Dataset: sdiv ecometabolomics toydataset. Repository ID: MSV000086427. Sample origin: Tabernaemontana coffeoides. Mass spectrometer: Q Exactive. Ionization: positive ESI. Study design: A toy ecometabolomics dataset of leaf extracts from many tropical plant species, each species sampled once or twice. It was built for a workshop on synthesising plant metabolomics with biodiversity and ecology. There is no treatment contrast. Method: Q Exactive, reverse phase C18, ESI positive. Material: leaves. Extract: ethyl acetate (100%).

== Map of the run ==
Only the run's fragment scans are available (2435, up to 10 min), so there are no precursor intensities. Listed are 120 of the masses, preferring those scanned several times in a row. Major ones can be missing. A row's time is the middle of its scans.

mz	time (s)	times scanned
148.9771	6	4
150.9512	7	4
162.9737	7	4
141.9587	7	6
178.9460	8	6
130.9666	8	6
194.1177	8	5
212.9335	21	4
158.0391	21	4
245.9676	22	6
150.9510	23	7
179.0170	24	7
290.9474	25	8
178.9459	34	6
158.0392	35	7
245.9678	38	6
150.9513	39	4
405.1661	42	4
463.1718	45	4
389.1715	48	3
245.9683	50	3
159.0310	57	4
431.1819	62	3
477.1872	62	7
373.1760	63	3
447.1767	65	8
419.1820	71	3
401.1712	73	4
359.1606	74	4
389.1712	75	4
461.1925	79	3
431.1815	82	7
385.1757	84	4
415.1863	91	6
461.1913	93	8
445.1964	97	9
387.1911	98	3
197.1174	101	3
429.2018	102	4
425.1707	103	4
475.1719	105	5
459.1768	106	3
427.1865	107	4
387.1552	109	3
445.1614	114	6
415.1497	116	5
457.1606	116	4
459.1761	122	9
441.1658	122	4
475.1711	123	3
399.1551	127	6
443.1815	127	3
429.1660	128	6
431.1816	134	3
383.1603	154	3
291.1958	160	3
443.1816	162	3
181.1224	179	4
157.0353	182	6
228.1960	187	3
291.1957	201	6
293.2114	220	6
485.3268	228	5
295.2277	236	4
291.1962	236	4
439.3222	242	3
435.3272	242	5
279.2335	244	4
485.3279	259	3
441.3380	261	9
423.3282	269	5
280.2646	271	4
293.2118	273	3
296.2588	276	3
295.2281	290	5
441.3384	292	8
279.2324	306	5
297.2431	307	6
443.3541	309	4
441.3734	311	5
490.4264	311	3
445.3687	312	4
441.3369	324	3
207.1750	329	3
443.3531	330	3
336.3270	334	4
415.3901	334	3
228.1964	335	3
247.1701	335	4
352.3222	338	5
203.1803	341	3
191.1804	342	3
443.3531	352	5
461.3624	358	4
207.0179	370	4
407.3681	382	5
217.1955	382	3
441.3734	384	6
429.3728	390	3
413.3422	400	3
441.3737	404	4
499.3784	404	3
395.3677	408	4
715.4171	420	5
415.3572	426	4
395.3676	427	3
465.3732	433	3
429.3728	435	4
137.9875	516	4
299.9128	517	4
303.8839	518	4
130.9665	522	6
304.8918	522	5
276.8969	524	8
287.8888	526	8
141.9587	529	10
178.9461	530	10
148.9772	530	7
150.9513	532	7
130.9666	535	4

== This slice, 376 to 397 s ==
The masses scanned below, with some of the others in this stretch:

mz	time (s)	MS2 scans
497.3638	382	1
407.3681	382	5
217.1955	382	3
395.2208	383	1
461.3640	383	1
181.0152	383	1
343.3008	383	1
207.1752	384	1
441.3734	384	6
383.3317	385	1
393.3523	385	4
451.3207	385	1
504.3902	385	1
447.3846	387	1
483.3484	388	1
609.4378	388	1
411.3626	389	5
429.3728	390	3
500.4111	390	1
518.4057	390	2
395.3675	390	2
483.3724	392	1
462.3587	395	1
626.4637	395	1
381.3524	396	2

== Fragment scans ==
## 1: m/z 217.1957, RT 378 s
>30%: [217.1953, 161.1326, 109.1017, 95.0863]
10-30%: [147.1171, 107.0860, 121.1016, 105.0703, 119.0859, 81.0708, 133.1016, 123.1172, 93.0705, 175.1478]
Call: Composition C16H25+; not identified further. (p = 1.00).
Peak assignments: m/z 81.0708 C6H9+ | m/z 93.0705 C7H9+ | m/z 95.0863 C7H11+ | m/z 105.0703 C8H9+ | m/z 107.0860 C8H11+ | m/z 109.1017 C8H13+ | m/z 119.0859 C9H11+ (C7H14 lost) | m/z 123.1172 C9H15+ (C7H10 lost) | m/z 133.1016 C10H13+ (C6H12 lost) | m/z 147.1171 C11H15+ (C5H10 lost) | m/z 161.1326 C12H17+ (C4H8 lost) | m/z 175.1478 C13H19+ (C3H6 lost) | m/z 217.1953 precursor

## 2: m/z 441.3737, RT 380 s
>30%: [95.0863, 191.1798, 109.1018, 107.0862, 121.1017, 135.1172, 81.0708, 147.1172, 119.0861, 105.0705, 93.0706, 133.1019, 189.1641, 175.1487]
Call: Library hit: Protopanaxatriol; C30H52O4; [M+H-2H2O]+; CC(C)=CCCC(C)(O)C1CCC2(C)C1C(O)CC1C3(C)CCC(O)C(C)(C)C3C(O)CC12C. Isomers are not excluded.
Peak assignments: m/z 81.0708 C6H9+ | m/z 93.0706 C7H9+ | m/z 95.0863 C7H11+ | m/z 105.0705 C8H9+ | m/z 107.0862 C8H11+ | m/z 109.1018 C8H13+ | m/z 119.0861 C9H11+ | m/z 133.1019 C10H13+ | m/z 135.1172 C10H15+ | m/z 147.1172 C11H15+ | m/z 175.1487 C13H19+ | m/z 189.1641 C14H21+

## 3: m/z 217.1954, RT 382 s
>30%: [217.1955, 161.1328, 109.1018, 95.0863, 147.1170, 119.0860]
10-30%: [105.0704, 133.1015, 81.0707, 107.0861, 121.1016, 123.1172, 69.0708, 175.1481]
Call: Composition C16H25+; not identified further. (p = 1.00).
Peak assignments: m/z 69.0708 C5H9+ | m/z 81.0707 C6H9+ | m/z 95.0863 C7H11+ | m/z 105.0704 C8H9+ | m/z 107.0861 C8H11+ | m/z 109.1018 C8H13+ | m/z 119.0860 C9H11+ (C7H14 lost) | m/z 123.1172 C9H15+ (C7H10 lost) | m/z 133.1015 C10H13+ (C6H12 lost) | m/z 147.1170 C11H15+ (C5H10 lost) | m/z 161.1328 C12H17+ (C4H8 lost) | m/z 175.1481 C13H19+ (C3H6 lost) | m/z 217.1955 precursor

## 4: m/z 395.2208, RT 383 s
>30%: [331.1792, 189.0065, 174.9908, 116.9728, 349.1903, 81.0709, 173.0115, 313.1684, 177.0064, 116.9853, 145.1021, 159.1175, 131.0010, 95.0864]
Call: Small ions: 159.1175 C12H15+, 145.1021 C11H13+, 95.0864 C7H11+, 81.0709 C6H9+. No confident formula. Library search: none.

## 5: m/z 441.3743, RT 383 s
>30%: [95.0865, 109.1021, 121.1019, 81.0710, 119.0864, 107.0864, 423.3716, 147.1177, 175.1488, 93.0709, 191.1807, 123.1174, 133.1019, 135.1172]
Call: Formula C30H48O2, ion [M+H]+. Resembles 22-Hydoxy-2-hopen-1-one (CC(C)(O)C1CCC2(C)C1CCC1(C)C2CCC2C3(C)C(=O)C=CC(C)(C)C3CCC21C) but not peak for peak; possibly an isomer.
Peak assignments: m/z 81.0710 C6H9+ | m/z 93.0709 C7H9+ | m/z 95.0865 C7H11+ | m/z 107.0864 C8H11+ | m/z 109.1021 C8H13+ | m/z 119.0864 C9H11+ | m/z 123.1174 C9H15+ | m/z 133.1019 C10H13+ | m/z 135.1172 C10H15+ | m/z 147.1177 C11H15+ | m/z 175.1488 C13H19+ | m/z 191.1807 C14H23+

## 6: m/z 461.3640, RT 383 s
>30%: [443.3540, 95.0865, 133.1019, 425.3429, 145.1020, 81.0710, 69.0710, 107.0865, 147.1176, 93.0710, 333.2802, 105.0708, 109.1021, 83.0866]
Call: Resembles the [M+H]+ spectrum of cholestan-6-oxo-3,5-diol (LMST01010126) (CC(C)CCCC(C)C1CCC2C3CC(=O)C4(O)CC(O)CCC4(C)C3CCC12C, m/z 419.3520); the precursor differs by +C2H2O. So [M+H]+ of C29H48O4. The formula is firmer than the structure.
Peak assignments: m/z 69.0710 C5H9+ | m/z 81.0710 C6H9+ | m/z 83.0866 C6H11+ | m/z 93.0710 C7H9+ | m/z 95.0865 C7H11+ | m/z 105.0708 C8H9+ | m/z 107.0865 C8H11+ | m/z 109.1021 C8H13+ | m/z 133.1019 C10H13+ | m/z 145.1020 C11H13+ | m/z 147.1176 C11H15+ | m/z 425.3429 C29H45O2+ (2 H2O lost) | m/z 443.3540 C29H47O3+ (H2O lost)

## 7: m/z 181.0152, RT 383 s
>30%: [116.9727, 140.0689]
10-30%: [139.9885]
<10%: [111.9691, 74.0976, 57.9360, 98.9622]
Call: Reads as inorganic or metal-containing ion. (p = 0.80)

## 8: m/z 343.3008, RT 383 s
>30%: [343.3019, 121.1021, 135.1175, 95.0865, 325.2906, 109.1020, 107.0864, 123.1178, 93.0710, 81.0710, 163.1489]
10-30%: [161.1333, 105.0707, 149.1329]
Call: Composition C24H39O+; not identified further. (p = 1.00). Likely class: Steroids and steroid derivatives.
Peak assignments: m/z 81.0710 C6H9+ | m/z 93.0710 C7H9+ | m/z 95.0865 C7H11+ | m/z 105.0707 C8H9+ | m/z 107.0864 C8H11+ | m/z 109.1020 C8H13+ | m/z 123.1178 C9H15+ | m/z 135.1175 C10H15+ | m/z 149.1329 C11H17+ | m/z 161.1333 C12H17+ | m/z 163.1489 C12H19+ | m/z 325.2906 C24H37+ (H2O lost) | m/z 343.3019 precursor

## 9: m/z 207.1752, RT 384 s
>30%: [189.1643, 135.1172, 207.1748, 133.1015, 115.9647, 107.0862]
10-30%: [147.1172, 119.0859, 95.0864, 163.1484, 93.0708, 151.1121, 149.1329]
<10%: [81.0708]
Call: Composition C14H23O+; not identified further. (p = 1.00).
Peak assignments: m/z 81.0708 C6H9+ | m/z 93.0708 C7H9+ | m/z 95.0864 C7H11+ | m/z 107.0862 C8H11+ | m/z 119.0859 C9H11+ (C5H12O lost) | m/z 133.1015 C10H13+ (C4H10O lost) | m/z 135.1172 C10H15+ (C4H8O lost) | m/z 147.1172 C11H15+ (C3H8O lost) | m/z 149.1329 C11H17+ (C3H6O lost) | m/z 151.1121 C10H15O+ (C4H8 lost) | m/z 163.1484 C12H19+ (C2H4O lost) | m/z 189.1643 C14H21+ (H2O lost) | m/z 207.1748 precursor

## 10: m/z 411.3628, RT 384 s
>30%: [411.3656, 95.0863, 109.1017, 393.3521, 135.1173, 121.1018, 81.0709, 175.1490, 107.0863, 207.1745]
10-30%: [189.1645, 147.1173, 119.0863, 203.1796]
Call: Composition C29H47O+; not identified further. (p = 0.99).
Peak assignments: m/z 81.0709 C6H9+ | m/z 95.0863 C7H11+ | m/z 107.0863 C8H11+ | m/z 109.1017 C8H13+ | m/z 119.0863 C9H11+ | m/z 135.1173 C10H15+ | m/z 147.1173 C11H15+ | m/z 175.1490 C13H19+ | m/z 189.1645 C14H21+ | m/z 203.1796 C15H23+ | m/z 207.1745 C14H23O+ | m/z 393.3521 C29H45+ (H2O lost) | m/z 411.3656 precursor

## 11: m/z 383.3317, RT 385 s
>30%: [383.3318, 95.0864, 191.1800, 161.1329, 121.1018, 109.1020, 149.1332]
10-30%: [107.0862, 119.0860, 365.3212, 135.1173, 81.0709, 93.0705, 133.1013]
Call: Composition C27H43O+; not identified further. (p = 0.99).
Peak assignments: m/z 81.0709 C6H9+ | m/z 93.0705 C7H9+ | m/z 95.0864 C7H11+ | m/z 107.0862 C8H11+ | m/z 109.1020 C8H13+ | m/z 119.0860 C9H11+ | m/z 133.1013 C10H13+ | m/z 135.1173 C10H15+ | m/z 149.1332 C11H17+ | m/z 161.1329 C12H17+ | m/z 191.1800 C14H23+ | m/z 365.3212 C27H41+ (H2O lost) | m/z 383.3318 precursor

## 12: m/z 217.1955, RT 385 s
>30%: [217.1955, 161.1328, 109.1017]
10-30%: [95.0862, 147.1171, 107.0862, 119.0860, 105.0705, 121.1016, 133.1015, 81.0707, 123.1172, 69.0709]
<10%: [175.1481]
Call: Composition C16H25+; not identified further. (p = 1.00).
Peak assignments: m/z 69.0709 C5H9+ | m/z 81.0707 C6H9+ | m/z 95.0862 C7H11+ | m/z 105.0705 C8H9+ | m/z 107.0862 C8H11+ | m/z 109.1017 C8H13+ | m/z 119.0860 C9H11+ (C7H14 lost) | m/z 123.1172 C9H15+ (C7H10 lost) | m/z 133.1015 C10H13+ (C6H12 lost) | m/z 147.1171 C11H15+ (C5H10 lost) | m/z 161.1328 C12H17+ (C4H8 lost) | m/z 175.1481 C13H19+ (C3H6 lost) | m/z 217.1955 precursor

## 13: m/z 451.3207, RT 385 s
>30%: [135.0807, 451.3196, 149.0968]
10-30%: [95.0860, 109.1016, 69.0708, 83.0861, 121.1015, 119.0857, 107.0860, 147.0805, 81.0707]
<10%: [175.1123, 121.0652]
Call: Tentative composition C30H43O3+. (p = 0.78).
Peak assignments: m/z 69.0708 C5H9+ | m/z 81.0707 C6H9+ | m/z 83.0861 C6H11+ | m/z 95.0860 C7H11+ | m/z 107.0860 C8H11+ | m/z 109.1016 C8H13+ | m/z 119.0857 C9H11+ | m/z 121.0652 C8H9O+ | m/z 135.0807 C9H11O+ | m/z 147.0805 C10H11O+ | m/z 149.0968 C10H13O+ | m/z 175.1123 C12H15O+ | m/z 451.3196 precursor

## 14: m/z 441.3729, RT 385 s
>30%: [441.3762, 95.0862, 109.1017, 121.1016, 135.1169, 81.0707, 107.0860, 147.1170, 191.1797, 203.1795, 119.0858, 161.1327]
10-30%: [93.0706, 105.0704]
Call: Composition C30H49O2+; not identified further. (p = 1.00).
Peak assignments: m/z 81.0707 C6H9+ | m/z 93.0706 C7H9+ | m/z 95.0862 C7H11+ | m/z 105.0704 C8H9+ | m/z 107.0860 C8H11+ | m/z 109.1017 C8H13+ | m/z 119.0858 C9H11+ | m/z 135.1169 C10H15+ | m/z 147.1170 C11H15+ | m/z 161.1327 C12H17+ | m/z 191.1797 C14H23+ | m/z 203.1795 C15H23+ | m/z 441.3762 precursor

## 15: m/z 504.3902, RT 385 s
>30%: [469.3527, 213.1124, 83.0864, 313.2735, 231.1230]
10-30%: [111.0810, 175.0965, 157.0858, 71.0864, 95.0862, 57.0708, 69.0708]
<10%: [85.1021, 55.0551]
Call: C27H54NO7+; most likely C27H50O7 as [M+NH4]+. No structure assigned. (p = 0.98). Likely class: Glycerolipids.
Peak assignments: m/z 55.0551 C4H7+ | m/z 57.0708 C4H9+ | m/z 69.0708 C5H9+ | m/z 71.0864 C5H11+ | m/z 83.0864 C6H11+ | m/z 85.1021 C6H13+ | m/z 95.0862 C7H11+ | m/z 111.0810 C7H11O+ | m/z 157.0858 C8H13O3+ | m/z 175.0965 C8H15O4+ | m/z 213.1124 C11H17O4+ | m/z 231.1230 C11H19O5+ | m/z 313.2735 C19H37O3+ | m/z 469.3527 C27H49O6+ (H2O + NH3 lost)

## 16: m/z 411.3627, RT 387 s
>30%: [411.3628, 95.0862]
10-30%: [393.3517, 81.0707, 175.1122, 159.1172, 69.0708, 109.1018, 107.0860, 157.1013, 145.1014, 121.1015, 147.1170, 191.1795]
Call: Composition C29H47O+; not identified further. (p = 0.99).
Peak assignments: m/z 69.0708 C5H9+ | m/z 81.0707 C6H9+ | m/z 95.0862 C7H11+ | m/z 107.0860 C8H11+ | m/z 109.1018 C8H13+ | m/z 145.1014 C11H13+ | m/z 147.1170 C11H15+ | m/z 157.1013 C12H13+ | m/z 159.1172 C12H15+ | m/z 175.1122 C12H15O+ | m/z 191.1795 C14H23+ | m/z 393.3517 C29H45+ (H2O lost) | m/z 411.3628 precursor

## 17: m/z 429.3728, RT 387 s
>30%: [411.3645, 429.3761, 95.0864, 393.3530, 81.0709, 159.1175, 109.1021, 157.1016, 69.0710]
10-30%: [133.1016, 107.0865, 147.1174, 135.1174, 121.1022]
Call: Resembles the [M+H-H2O]+ spectrum of cholestan-6-oxo-3,5-diol (LMST01010126) (CC(C)CCCC(C)C1CCC2C3CC(=O)C4(O)CC(O)CCC4(C)C3CCC12C, m/z 401.3414); the precursor differs by +C2H4. That gives C29H49O2+. The scaffold is a hypothesis.
Peak assignments: m/z 69.0710 C5H9+ | m/z 81.0709 C6H9+ | m/z 95.0864 C7H11+ | m/z 107.0865 C8H11+ | m/z 109.1021 C8H13+ | m/z 133.1016 C10H13+ | m/z 135.1174 C10H15+ | m/z 147.1174 C11H15+ | m/z 157.1016 C12H13+ | m/z 159.1175 C12H15+ | m/z 393.3530 C29H45+ (2 H2O lost) | m/z 411.3645 C29H47O+ (H2O lost) | m/z 429.3761 precursor

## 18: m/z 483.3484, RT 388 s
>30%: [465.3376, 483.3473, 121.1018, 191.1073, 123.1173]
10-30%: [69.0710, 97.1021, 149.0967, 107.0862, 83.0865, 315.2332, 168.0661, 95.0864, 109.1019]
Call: Comes out with scan 6, and the two masses fit one molecule, C29H48O4, as [M+H]+ there and [M+Na]+ here. Going by this scan only: Composition C31H47O4+; not identified further. (p = 0.99).
Peak assignments: m/z 69.0710 C5H9+ | m/z 83.0865 C6H11+ | m/z 95.0864 C7H11+ | m/z 97.1021 C7H13+ | m/z 107.0862 C8H11+ | m/z 109.1019 C8H13+ | m/z 123.1173 C9H15+ | m/z 149.0967 C10H13O+ | m/z 191.1073 C12H15O2+ | m/z 315.2332 C21H31O2+ | m/z 465.3376 C31H45O3+ (H2O lost) | m/z 483.3473 precursor

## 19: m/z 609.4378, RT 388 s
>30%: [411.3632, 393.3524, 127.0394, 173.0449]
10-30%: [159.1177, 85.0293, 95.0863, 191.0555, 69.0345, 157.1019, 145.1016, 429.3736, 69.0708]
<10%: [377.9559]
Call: C35H61O8+; most likely C35H60O8 as [M+H]+. No structure assigned. (p = 0.93). Likely class: Steroids and steroid derivatives.
Peak assignments: m/z 69.0345 C4H5O+ | m/z 69.0708 C5H9+ | m/z 85.0293 C4H5O2+ | m/z 95.0863 C7H11+ | m/z 127.0394 C6H7O3+ | m/z 145.1016 C11H13+ | m/z 157.1019 C12H13+ | m/z 159.1177 C12H15+ | m/z 173.0449 C7H9O5+ | m/z 191.0555 C7H11O6+ | m/z 411.3632 C29H47O+ | m/z 429.3736 C29H49O2+

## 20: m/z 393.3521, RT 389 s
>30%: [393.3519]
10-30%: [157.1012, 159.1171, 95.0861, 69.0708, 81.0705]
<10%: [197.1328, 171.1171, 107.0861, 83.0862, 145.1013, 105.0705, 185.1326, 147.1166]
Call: Composition C29H45+; not identified further. This ion alone may not settle the call. (p = 0.97).
Peak assignments: m/z 69.0708 C5H9+ | m/z 81.0705 C6H9+ | m/z 83.0862 C6H11+ | m/z 95.0861 C7H11+ | m/z 105.0705 C8H9+ | m/z 107.0861 C8H11+ | m/z 145.1013 C11H13+ | m/z 147.1166 C11H15+ | m/z 157.1012 C12H13+ | m/z 159.1171 C12H15+ | m/z 171.1171 C13H15+ | m/z 185.1326 C14H17+ | m/z 197.1328 C15H17+ | m/z 393.3519 precursor

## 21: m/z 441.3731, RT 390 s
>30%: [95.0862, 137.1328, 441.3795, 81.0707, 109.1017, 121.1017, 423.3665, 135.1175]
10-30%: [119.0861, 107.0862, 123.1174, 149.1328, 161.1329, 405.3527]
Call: C30H52O4, seen as [M+H-2H2O]+. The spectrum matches Protopanaxatriol, CC(C)=CCCC(C)(O)C1CCC2(C)C1C(O)CC1C3(C)CCC(O)C(C)(C)C3C(O)CC12C (MSI level 2).
Peak assignments: m/z 81.0707 C6H9+ | m/z 95.0862 C7H11+ | m/z 107.0862 C8H11+ | m/z 109.1017 C8H13+ | m/z 119.0861 C9H11+ | m/z 123.1174 C9H15+ | m/z 135.1175 C10H15+ | m/z 137.1328 C10H17+ | m/z 149.1328 C11H17+ | m/z 161.1329 C12H17+ | m/z 405.3527 C30H45+ (2 H2O lost) | m/z 423.3665 C30H47O+ (H2O lost) | m/z 441.3795 precursor

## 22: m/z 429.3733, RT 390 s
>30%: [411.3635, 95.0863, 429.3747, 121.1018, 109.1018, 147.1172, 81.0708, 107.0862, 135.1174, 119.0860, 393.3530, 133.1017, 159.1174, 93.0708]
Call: Composition C29H49O2+; not identified further. (p = 1.00).
Peak assignments: m/z 81.0708 C6H9+ | m/z 93.0708 C7H9+ | m/z 95.0863 C7H11+ | m/z 107.0862 C8H11+ | m/z 109.1018 C8H13+ | m/z 119.0860 C9H11+ | m/z 133.1017 C10H13+ | m/z 135.1174 C10H15+ | m/z 147.1172 C11H15+ | m/z 159.1174 C12H15+ | m/z 393.3530 C29H45+ (2 H2O lost) | m/z 411.3635 C29H47O+ (H2O lost) | m/z 429.3747 precursor

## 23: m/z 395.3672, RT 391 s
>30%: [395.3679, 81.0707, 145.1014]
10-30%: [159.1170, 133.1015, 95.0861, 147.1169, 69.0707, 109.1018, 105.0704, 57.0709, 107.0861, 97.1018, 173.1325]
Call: C29H47+; most likely C29H50O2 as [M+H-2H2O]+. No structure assigned. (p = 0.86). Likely class: Steroids and steroid derivatives.
Peak assignments: m/z 57.0709 C4H9+ | m/z 69.0707 C5H9+ | m/z 81.0707 C6H9+ | m/z 95.0861 C7H11+ | m/z 97.1018 C7H13+ | m/z 105.0704 C8H9+ | m/z 107.0861 C8H11+ | m/z 109.1018 C8H13+ | m/z 133.1015 C10H13+ | m/z 145.1014 C11H13+ | m/z 147.1169 C11H15+ | m/z 159.1170 C12H15+ | m/z 173.1325 C13H17+ | m/z 395.3679 precursor

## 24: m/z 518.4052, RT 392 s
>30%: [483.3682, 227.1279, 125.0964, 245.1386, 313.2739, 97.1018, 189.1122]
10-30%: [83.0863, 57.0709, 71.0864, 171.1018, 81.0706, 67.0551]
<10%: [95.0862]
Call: Tentative composition C28H56NO7+.
Peak assignments: m/z 57.0709 C4H9+ | m/z 67.0551 C5H7+ | m/z 71.0864 C5H11+ | m/z 81.0706 C6H9+ | m/z 83.0863 C6H11+ | m/z 95.0862 C7H11+ | m/z 97.1018 C7H13+ | m/z 125.0964 C8H13O+ | m/z 171.1018 C9H15O3+ | m/z 189.1122 C9H17O4+ | m/z 227.1279 C12H19O4+ | m/z 245.1386 C12H21O5+ | m/z 313.2739 C19H37O3+ | m/z 483.3682 C28H51O6+ (H2O + NH3 lost)

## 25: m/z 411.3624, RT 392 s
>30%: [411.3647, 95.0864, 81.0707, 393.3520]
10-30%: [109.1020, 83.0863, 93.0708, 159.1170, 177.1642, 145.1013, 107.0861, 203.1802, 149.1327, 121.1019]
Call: Composition C29H47O+; not identified further. (p = 0.99).
Peak assignments: m/z 81.0707 C6H9+ | m/z 83.0863 C6H11+ | m/z 93.0708 C7H9+ | m/z 95.0864 C7H11+ | m/z 107.0861 C8H11+ | m/z 109.1020 C8H13+ | m/z 145.1013 C11H13+ | m/z 149.1327 C11H17+ | m/z 159.1170 C12H15+ | m/z 177.1642 C13H21+ | m/z 203.1802 C15H23+ | m/z 393.3520 C29H45+ (H2O lost) | m/z 411.3647 precursor

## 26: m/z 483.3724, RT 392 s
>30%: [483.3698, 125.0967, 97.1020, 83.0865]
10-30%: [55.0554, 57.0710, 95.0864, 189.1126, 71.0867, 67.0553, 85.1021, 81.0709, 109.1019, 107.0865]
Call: Small ions: 109.1019 C8H13+, 107.0865 C8H11+, 97.1020 C7H13+, 95.0864 C7H11+, 85.1021 C6H13+, 83.0865 C6H11+, 81.0709 C6H9+, 71.0867 C5H11+, 67.0553 C5H7+, 57.0710 C4H9+, 55.0554 C4H7+. No confident formula. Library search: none.

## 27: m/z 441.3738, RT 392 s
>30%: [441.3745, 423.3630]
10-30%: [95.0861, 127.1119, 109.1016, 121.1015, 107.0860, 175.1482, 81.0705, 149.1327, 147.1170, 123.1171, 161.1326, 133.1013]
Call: Composition C30H49O2+; not identified further. (p = 1.00).
Peak assignments: m/z 81.0705 C6H9+ | m/z 95.0861 C7H11+ | m/z 107.0860 C8H11+ | m/z 109.1016 C8H13+ | m/z 123.1171 C9H15+ | m/z 127.1119 C8H15O+ | m/z 133.1013 C10H13+ | m/z 147.1170 C11H15+ | m/z 149.1327 C11H17+ | m/z 161.1326 C12H17+ | m/z 175.1482 C13H19+ | m/z 423.3630 C30H47O+ (H2O lost) | m/z 441.3745 precursor

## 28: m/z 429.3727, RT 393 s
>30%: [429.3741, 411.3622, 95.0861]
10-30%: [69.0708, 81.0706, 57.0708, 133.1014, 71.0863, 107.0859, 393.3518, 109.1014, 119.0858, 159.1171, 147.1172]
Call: Tentatively CCC(CCC(C)C1CCC2C3C(=O)C=C4CC(O)CCC4(C)C3CCC12C)C(C)C or a related isomer (C29H48O2, [M+H]+). (p = 0.51). Likely class: Steroids and steroid derivatives.
Chance of each structure for C29H48O2 [M+H]+: CCC(CCC(C)C1CCC2C3C(=O)C=C4CC(O)CCC4(C)C3CCC12C)C(C)C: 0.28 | Stigmastane-3,6-dione, CCC(CCC(C)C1CCC2C3CC(=O)C4CC(=O)CCC4(C)C3CCC12C)C(C)C: 0.08 | CCC(CCC(C)C1CCC2C3C(C=O)=C4CC(O)CCC4(C)C3CCC12C)C(C)C: 0.04 | CCC(CCC(C)C1CCC2C3C(=O)C(=O)C4CCCCC4(C)C3CCC12C)C(C)C: 0.03 | other: 0.57
Peak assignments: m/z 57.0708 C4H9+ | m/z 69.0708 C5H9+ | m/z 71.0863 C5H11+ | m/z 81.0706 C6H9+ | m/z 95.0861 C7H11+ | m/z 107.0859 C8H11+ | m/z 109.1014 C8H13+ | m/z 119.0858 C9H11+ | m/z 133.1014 C10H13+ | m/z 147.1172 C11H15+ | m/z 159.1171 C12H15+ | m/z 393.3518 C29H45+ (2 H2O lost) | m/z 411.3622 C29H47O+ (H2O lost) | m/z 429.3741 precursor

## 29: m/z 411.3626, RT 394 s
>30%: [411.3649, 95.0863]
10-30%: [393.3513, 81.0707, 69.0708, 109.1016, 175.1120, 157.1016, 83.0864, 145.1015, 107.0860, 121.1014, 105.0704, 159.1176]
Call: Level 3: related to the [M+H]+ ion of ergocalciferol, C=C1CCC(O)CC1=CC=C1CCCC2(C)C1CCC2C(C)C=CC(C)C(C)C, with +CH2 (+14.0157 Da). Formula C29H46O, [M+H]+. Probably one more CH2 (methylated form or homolog); the site is not known. The formula is firmer than the structure.
Peak assignments: m/z 69.0708 C5H9+ | m/z 81.0707 C6H9+ | m/z 83.0864 C6H11+ | m/z 95.0863 C7H11+ | m/z 105.0704 C8H9+ | m/z 107.0860 C8H11+ | m/z 109.1016 C8H13+ | m/z 145.1015 C11H13+ | m/z 157.1016 C12H13+ | m/z 159.1176 C12H15+ | m/z 393.3513 C29H45+ (H2O lost) | m/z 411.3649 precursor

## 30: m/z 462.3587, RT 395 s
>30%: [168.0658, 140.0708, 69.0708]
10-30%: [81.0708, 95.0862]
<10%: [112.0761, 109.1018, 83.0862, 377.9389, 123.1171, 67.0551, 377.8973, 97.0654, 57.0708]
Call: Small ions: 109.1018 C8H13+, 95.0862 C7H11+, 83.0862 C6H11+, 81.0708 C6H9+, 69.0708 C5H9+. No confident formula. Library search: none.

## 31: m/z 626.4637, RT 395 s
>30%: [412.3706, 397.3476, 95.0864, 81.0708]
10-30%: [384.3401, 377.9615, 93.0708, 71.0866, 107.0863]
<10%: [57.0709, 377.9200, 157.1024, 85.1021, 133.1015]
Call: Tentative composition C35H64NO8+. (p = 0.67).
Peak assignments: m/z 57.0709 C4H9+ | m/z 71.0866 C5H11+ | m/z 81.0708 C6H9+ | m/z 85.1021 C6H13+ | m/z 93.0708 C7H9+ | m/z 95.0864 C7H11+ | m/z 107.0863 C8H11+ | m/z 133.1015 C10H13+ | m/z 157.1024 C12H13+ | m/z 384.3401 C27H44O+• | m/z 412.3706 C29H48O+•

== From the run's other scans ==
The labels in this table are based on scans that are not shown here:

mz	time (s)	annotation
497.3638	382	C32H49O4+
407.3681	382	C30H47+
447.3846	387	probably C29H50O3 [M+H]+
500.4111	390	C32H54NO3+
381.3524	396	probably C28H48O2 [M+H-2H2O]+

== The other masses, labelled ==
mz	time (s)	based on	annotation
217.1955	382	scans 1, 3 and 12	C16H25+
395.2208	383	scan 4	no label
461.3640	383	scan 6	probably C29H48O4 [M+H]+
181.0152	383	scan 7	probably an inorganic or metal-containing ion
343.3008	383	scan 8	C24H39O+
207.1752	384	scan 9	C14H23O+
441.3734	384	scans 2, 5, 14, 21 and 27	putatively Protopanaxatriol, C30H52O4 [M+H-2H2O]+
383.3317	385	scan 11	C27H43O+
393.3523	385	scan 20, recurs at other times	probably C29H45+ (perhaps background, or a peak's tail)
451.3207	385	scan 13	tentatively C30H43O3+
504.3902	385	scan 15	probably C27H50O7 [M+NH4]+
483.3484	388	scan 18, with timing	C31H47O4+, though it may just be [M+Na]+ of the molecule that gives 461.3640 (C29H48O4)
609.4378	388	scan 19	probably C35H60O8 [M+H]+
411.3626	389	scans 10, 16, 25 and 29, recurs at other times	probably C29H46O [M+H]+ (perhaps background, or a peak's tail)
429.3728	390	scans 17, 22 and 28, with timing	tentatively CCC(CCC(C)C1CCC2C3C(=O)C=C4CC(O)CCC4(C)C3CCC12C)C(C)C or an isomer, C29H48O2 [M+H]+, though it may just be [M+H-H2O]+ of the molecule that gives 447.3846 (C29H50O3)
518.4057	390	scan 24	tentatively C28H56NO7+
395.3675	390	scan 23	probably C29H50O2 [M+H-2H2O]+
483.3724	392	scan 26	no label
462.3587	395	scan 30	no label
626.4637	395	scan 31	tentatively C35H64NO8+